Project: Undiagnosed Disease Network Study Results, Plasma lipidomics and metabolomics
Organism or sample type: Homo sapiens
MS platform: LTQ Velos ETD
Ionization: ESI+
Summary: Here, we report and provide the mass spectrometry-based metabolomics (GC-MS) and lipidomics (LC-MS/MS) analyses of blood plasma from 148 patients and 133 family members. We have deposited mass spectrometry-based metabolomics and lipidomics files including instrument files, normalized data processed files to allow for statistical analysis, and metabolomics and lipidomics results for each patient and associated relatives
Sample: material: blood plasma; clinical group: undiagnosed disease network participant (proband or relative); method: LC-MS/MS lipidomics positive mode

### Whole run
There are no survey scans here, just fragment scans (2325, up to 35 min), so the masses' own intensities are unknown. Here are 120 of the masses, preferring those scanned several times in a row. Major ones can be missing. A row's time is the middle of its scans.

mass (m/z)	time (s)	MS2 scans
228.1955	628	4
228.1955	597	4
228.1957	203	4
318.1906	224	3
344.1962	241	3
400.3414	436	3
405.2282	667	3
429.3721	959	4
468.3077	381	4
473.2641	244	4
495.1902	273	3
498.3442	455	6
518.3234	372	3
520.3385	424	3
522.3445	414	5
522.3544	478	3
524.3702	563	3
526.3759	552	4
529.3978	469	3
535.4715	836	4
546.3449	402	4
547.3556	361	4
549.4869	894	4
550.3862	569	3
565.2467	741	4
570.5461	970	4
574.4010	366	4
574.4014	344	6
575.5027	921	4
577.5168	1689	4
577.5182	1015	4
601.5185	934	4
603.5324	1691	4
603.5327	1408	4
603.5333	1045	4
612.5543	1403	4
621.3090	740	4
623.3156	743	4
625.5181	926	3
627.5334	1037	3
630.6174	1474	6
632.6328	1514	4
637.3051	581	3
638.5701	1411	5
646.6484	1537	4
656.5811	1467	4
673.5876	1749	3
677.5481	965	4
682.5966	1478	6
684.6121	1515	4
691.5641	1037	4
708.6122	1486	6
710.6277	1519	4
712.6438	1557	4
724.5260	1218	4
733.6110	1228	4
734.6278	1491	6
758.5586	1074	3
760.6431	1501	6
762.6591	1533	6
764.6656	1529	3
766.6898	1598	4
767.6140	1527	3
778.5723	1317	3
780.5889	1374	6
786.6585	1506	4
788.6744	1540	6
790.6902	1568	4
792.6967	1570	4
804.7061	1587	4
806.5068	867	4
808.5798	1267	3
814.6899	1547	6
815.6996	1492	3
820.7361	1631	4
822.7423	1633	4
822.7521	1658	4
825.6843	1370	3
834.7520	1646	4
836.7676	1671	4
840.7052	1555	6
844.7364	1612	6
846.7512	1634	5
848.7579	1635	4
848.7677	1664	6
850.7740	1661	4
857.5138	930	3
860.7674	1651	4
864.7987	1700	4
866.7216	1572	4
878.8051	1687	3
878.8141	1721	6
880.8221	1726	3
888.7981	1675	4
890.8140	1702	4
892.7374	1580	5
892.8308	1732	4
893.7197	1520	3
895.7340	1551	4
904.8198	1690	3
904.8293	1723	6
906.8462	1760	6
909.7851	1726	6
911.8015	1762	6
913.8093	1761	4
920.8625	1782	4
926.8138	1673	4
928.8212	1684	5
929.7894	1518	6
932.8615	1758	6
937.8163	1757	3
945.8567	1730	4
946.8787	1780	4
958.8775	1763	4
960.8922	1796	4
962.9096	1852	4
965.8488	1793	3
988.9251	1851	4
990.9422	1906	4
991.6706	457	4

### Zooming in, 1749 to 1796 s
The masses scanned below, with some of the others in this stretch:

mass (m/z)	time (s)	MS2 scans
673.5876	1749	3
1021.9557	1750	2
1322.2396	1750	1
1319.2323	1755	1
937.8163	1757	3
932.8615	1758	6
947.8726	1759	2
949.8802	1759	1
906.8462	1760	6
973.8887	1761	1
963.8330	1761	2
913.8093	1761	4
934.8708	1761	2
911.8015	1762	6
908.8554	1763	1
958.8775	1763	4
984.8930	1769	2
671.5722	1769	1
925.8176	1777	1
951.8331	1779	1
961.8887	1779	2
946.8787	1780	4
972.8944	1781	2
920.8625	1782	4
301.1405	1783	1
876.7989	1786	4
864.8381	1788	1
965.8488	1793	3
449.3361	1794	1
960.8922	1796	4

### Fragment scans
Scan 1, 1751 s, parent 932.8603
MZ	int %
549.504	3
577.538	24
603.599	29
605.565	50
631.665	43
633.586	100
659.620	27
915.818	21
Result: Ion formula C59H114NO6+; adduct and structure open.

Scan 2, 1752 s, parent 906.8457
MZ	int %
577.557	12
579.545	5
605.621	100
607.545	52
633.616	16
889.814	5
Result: Ion C57H112NO6+, likely [M+NH4]+ of C57H108O6; structure open. Estimated probability 0.92. Likely class: Glycerolipids.
Peak assignments:
  633.616 = C42H81O3+
  605.621 = C41H81O2+
  577.557 = C38H73O3+

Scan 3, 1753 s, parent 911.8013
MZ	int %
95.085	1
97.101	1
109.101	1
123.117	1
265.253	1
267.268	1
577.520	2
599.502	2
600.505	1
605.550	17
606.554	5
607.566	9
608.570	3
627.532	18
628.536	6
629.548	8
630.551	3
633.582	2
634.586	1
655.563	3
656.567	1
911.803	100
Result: Appears at about the same time as scan 2, and the two masses fit one molecule, C57H108O6, as [M+NH4]+ there and [M+Na]+ here. So this ion is probably C57H108NaO6+.
Peak assignments:
  911.803 = C57H108NaO6+ (precursor)
  655.563 = C41H76NaO4+
  633.582 = C41H77O4+
  627.532 = C39H72NaO4+
  607.566 = C39H75O4+
  599.502 = C37H68NaO4+
  577.520 = C37H69O4+
  267.268 = C18H35O+
  265.253 = C18H33O+
  109.101 = C8H13+
  95.085 = C7H11+

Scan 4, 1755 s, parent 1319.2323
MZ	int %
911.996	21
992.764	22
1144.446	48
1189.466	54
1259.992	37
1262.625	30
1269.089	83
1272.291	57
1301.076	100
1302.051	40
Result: Best ion formula, uncertain: C90H160NO4+. This ion alone may not settle the call.

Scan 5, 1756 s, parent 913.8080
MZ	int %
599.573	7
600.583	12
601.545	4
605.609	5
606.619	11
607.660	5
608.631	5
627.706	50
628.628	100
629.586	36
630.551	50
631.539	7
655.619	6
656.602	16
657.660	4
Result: Best ion formula, uncertain: C57H108NaO6+. What was isolated is the M+2 isotope of that ion.

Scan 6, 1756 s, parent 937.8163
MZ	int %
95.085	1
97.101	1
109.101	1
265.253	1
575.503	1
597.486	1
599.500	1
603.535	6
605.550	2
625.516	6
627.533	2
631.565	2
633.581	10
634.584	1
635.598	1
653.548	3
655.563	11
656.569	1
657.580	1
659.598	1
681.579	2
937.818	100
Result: Ion C59H110NaO6+, likely [M+Na]+ of C59H110O6; structure open. Estimated probability 0.86. Likely class: Glycerolipids.
Peak assignments:
  937.818 = C59H110NaO6+ (precursor)
  681.579 = C43H78NaO4+
  659.598 = C43H79O4+
  653.548 = C41H74NaO4+
  635.598 = C41H79O4+
  625.516 = C39H70NaO4+
  603.535 = C39H71O4+
  599.500 = C37H68NaO4+
  597.486 = C37H66NaO4+
  575.503 = C37H67O4+
  265.253 = C18H33O+
  109.101 = C8H13+
  97.101 = C7H13+
  95.085 = C7H11+

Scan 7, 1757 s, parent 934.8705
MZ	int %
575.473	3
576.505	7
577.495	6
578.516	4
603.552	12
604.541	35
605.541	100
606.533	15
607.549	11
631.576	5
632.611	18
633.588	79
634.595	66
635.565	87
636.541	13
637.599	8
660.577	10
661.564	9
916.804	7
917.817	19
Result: Ion formula C59H114NO6+; adduct and structure open. What was isolated is the M+2 isotope of that ion.

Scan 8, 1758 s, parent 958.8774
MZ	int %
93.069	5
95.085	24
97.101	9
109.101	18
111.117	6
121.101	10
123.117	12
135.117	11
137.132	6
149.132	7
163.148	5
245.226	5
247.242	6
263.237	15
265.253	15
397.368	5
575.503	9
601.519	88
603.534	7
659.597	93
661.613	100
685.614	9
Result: [M+NH4]+ of TG 58:3, C61H112O6 (rule-based lipid annotation).
Peak assignments:
  685.614 = C45H81O4+
  661.613 = C43H81O4+
  659.597 = C43H79O4+
  603.534 = C39H71O4+
  601.519 = C39H69O4+
  575.503 = C37H67O4+
  397.368 = C25H49O3+
  265.253 = C18H33O+
  263.237 = C18H31O+
  247.242 = C18H31+
  245.226 = C18H29+
  163.148 = C12H19+
  149.132 = C11H17+
  137.132 = C10H17+
  135.117 = C10H15+
  123.117 = C9H15+
  121.101 = C9H13+
  111.117 = C8H15+
  109.101 = C8H13+
  97.101 = C7H13+
  95.085 = C7H11+
  93.069 = C7H9+

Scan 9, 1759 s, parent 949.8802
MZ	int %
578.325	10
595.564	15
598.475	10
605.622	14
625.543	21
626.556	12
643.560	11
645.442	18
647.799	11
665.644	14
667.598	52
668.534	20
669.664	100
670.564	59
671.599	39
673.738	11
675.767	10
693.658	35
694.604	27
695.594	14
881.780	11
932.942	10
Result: Best ion formula, uncertain: C59H115N2O6+. What was isolated is the M+2 isotope of that ion.

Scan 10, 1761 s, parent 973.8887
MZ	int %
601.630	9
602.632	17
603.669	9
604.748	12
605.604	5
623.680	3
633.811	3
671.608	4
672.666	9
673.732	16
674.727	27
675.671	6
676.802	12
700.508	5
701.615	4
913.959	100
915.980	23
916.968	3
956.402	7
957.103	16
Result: Best ion formula, uncertain: C61H117N2O6+. This ion alone may not settle the call. Much of the strong signal is not assigned to this ion.

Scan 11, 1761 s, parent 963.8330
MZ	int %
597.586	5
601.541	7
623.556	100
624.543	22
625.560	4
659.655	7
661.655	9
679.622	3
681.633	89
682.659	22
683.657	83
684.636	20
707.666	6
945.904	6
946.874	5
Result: Elutes with scan 8, and the two masses fit one molecule, C61H112O6, as [M+NH4]+ there and [M+Na]+ here. The ion is then C61H112NaO6+.
Peak assignments:
  683.657 = C43H87O5+
  624.543 = C40H73NaO3+•
  623.556 = C37H76NaO5+
  601.541 = C36H73O6+

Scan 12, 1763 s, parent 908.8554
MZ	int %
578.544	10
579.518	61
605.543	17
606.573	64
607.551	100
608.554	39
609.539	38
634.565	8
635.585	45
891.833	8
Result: Best ion formula, uncertain: C57H112NO6+. What was isolated is the M+2 isotope of that ion.

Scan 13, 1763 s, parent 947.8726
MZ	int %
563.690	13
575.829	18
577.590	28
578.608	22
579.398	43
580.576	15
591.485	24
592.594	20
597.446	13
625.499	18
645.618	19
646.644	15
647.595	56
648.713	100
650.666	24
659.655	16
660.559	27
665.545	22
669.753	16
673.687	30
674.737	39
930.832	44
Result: Best ion formula, uncertain: C59H115N2O6+. This scan alone may not settle the call. Estimated probability 0.72.
Peak assignments:
  673.687 = C46H89O2+
  665.545 = C39H73N2O6+
  645.618 = C43H81O3+
  591.485 = C36H65NO5+•
  577.590 = C39H77O2+

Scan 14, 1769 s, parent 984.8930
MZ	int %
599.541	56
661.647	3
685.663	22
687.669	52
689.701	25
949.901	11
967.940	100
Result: Ion formula C63H118NO6+; adduct and structure open.

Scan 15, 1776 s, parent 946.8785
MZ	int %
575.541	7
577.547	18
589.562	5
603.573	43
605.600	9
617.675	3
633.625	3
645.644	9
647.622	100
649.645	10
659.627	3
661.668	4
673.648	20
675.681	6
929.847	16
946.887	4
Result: Best ion formula, uncertain: C60H116NO6+. Estimated probability 0.86. Likely class: Glycerolipids.
Peak assignments:
  946.887 = C60H116NO6+ (precursor)
  673.648 = C45H85O3+
  603.573 = C40H75O3+
  575.541 = C38H71O3+

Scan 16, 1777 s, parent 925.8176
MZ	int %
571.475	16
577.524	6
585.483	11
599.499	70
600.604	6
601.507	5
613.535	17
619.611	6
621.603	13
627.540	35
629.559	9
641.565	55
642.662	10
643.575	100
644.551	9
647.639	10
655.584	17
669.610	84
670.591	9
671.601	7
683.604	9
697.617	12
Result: Ion formula C58H110NaO6+; adduct and structure open. This ion alone may not settle the call.

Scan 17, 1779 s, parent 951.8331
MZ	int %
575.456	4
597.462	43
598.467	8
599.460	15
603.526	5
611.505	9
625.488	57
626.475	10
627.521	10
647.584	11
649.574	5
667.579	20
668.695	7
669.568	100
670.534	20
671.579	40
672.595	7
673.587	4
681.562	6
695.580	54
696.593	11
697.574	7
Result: Best ion formula, uncertain: C62H111O6+. This scan alone may not settle the call.

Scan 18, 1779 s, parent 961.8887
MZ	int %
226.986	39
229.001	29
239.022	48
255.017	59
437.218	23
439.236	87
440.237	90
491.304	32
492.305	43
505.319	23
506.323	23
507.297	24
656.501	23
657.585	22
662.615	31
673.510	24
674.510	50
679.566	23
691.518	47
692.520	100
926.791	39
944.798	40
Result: Best ion formula, uncertain: C60H117N2O6+. This ion alone may not settle the call.

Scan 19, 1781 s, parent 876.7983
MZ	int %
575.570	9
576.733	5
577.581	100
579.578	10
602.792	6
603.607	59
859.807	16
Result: Ion formula C55H106NO6+; adduct and structure open. Estimated probability 0.98. Likely class: Glycerolipids. This scan alone may not settle the call.
Peak assignments:
  603.607 = C41H79O2+

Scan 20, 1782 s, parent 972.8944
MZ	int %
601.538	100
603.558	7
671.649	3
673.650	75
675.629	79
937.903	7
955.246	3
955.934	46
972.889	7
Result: Best ion formula, uncertain: C62H118NO6+.
Peak assignments:
  972.889 = C62H118NO6+ (precursor)
  675.629 = C44H83O4+
  673.650 = C45H85O3+
  601.538 = C36H73O6+

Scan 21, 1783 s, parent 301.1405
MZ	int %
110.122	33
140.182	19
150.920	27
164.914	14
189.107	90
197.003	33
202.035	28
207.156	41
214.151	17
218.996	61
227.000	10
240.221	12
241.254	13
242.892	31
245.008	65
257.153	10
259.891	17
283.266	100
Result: Best ion formula, uncertain: C16H22NaO4+. This scan alone may not settle the call. Much of the strong signal is not assigned to this ion.

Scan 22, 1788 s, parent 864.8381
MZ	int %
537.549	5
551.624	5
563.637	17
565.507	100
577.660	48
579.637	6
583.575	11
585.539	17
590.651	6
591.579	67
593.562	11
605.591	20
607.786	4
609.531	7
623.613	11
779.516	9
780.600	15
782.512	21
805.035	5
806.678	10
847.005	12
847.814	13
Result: Best ion formula, uncertain: C55H110NO5+. This scan alone may not settle the call.

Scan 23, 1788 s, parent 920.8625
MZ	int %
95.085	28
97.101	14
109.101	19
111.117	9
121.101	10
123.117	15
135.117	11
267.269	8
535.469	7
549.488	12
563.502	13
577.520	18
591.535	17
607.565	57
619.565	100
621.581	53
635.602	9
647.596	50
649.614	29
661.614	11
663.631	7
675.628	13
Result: Level 3: TG 55:1 | C58H110O6 | [M+NH4]+.
Peak assignments:
  675.628 = C44H83O4+
  663.631 = C43H83O4+
  661.614 = C43H81O4+
  649.614 = C42H81O4+
  647.596 = C42H79O4+
  621.581 = C40H77O4+
  619.565 = C40H75O4+
  607.565 = C39H75O4+
  591.535 = C38H71O4+
  577.520 = C37H69O4+
  563.502 = C36H67O4+
  549.488 = C35H65O4+
  267.269 = C18H35O+
  135.117 = C10H15+
  123.117 = C9H15+
  121.101 = C9H13+
  111.117 = C8H15+
  109.101 = C8H13+
  97.101 = C7H13+
  95.085 = C7H11+

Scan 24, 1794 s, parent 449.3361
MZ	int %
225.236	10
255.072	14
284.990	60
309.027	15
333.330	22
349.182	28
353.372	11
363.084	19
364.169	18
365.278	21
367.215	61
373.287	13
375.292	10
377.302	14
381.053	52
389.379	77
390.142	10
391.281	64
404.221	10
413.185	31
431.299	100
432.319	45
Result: Best ion formula, uncertain: C26H45N2O4+. This scan alone may not settle the call. Much of the strong signal is not assigned to this ion.

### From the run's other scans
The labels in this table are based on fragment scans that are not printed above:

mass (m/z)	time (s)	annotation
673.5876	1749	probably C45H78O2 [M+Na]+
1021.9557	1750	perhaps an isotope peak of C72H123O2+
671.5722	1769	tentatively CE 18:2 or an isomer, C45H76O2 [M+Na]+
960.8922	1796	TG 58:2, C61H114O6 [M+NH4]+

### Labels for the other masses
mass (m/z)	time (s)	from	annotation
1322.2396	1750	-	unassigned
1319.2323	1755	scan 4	tentatively C90H160NO4+
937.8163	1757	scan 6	probably C59H110O6 [M+Na]+
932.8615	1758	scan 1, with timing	probably [M+NH4]+ of the molecule that gives 937.8163 (C59H110O6)
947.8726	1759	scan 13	tentatively C59H115N2O6+
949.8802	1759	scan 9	perhaps an isotope peak of C59H115N2O6+
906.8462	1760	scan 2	probably C57H108O6 [M+NH4]+
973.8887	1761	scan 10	tentatively C61H117N2O6+ (the spectrum may be mixed)
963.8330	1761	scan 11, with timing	probably [M+Na]+ of the molecule that gives 958.8775 (TG 58:3)
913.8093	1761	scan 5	perhaps an isotope peak of C57H108NaO6+
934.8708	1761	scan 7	perhaps an isotope peak of C59H114NO6+
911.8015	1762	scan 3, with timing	probably [M+Na]+ of the molecule that gives 906.8462 (C57H108O6)
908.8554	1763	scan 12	perhaps an isotope peak of C57H112NO6+
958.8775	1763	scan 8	TG 58:3, C61H112O6 [M+NH4]+
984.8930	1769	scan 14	probably C63H118NO6+
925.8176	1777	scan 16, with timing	probably [M+Na]+ of the molecule that gives 920.8625 (TG 55:1)
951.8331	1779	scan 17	tentatively C62H111O6+
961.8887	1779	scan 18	tentatively C60H117N2O6+
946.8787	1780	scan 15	tentatively C60H116NO6+
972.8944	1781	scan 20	tentatively C62H118NO6+
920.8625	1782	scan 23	TG 55:1, C58H110O6 [M+NH4]+
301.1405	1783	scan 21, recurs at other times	tentatively C16H22NaO4+ (the spectrum may be mixed) (perhaps background, or a peak's tail)
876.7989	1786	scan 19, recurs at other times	probably C55H106NO6+ (perhaps background, or a peak's tail)
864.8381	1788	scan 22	tentatively C55H110NO5+
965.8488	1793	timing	probably [M+Na]+ of the molecule that gives 960.8922 (TG 58:2)
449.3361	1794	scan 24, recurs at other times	tentatively C26H45N2O4+ (the spectrum may be mixed) (perhaps background, or a peak's tail)

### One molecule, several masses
- At 1757 s, 2 masses probably come from one molecule, C59H110O6: 937.8163 [M+Na]+ and 932.8615 [M+NH4]+.
- At 1760 s, 2 masses probably come from one molecule, C57H108O6: 906.8462 [M+NH4]+ and 911.8015 [M+Na]+.
- At 1763 s, 2 masses probably come from one molecule, TG 58:3 (C61H112O6): 958.8775 [M+NH4]+ and 963.8330 [M+Na]+.
- At 1782 s, 2 masses probably come from one molecule, TG 55:1 (C58H110O6): 920.8625 [M+NH4]+ and 925.8176 [M+Na]+.
- At 1796 s, 2 masses probably come from one molecule, TG 58:2 (C61H114O6): 960.8922 [M+NH4]+ and 965.8488 [M+Na]+.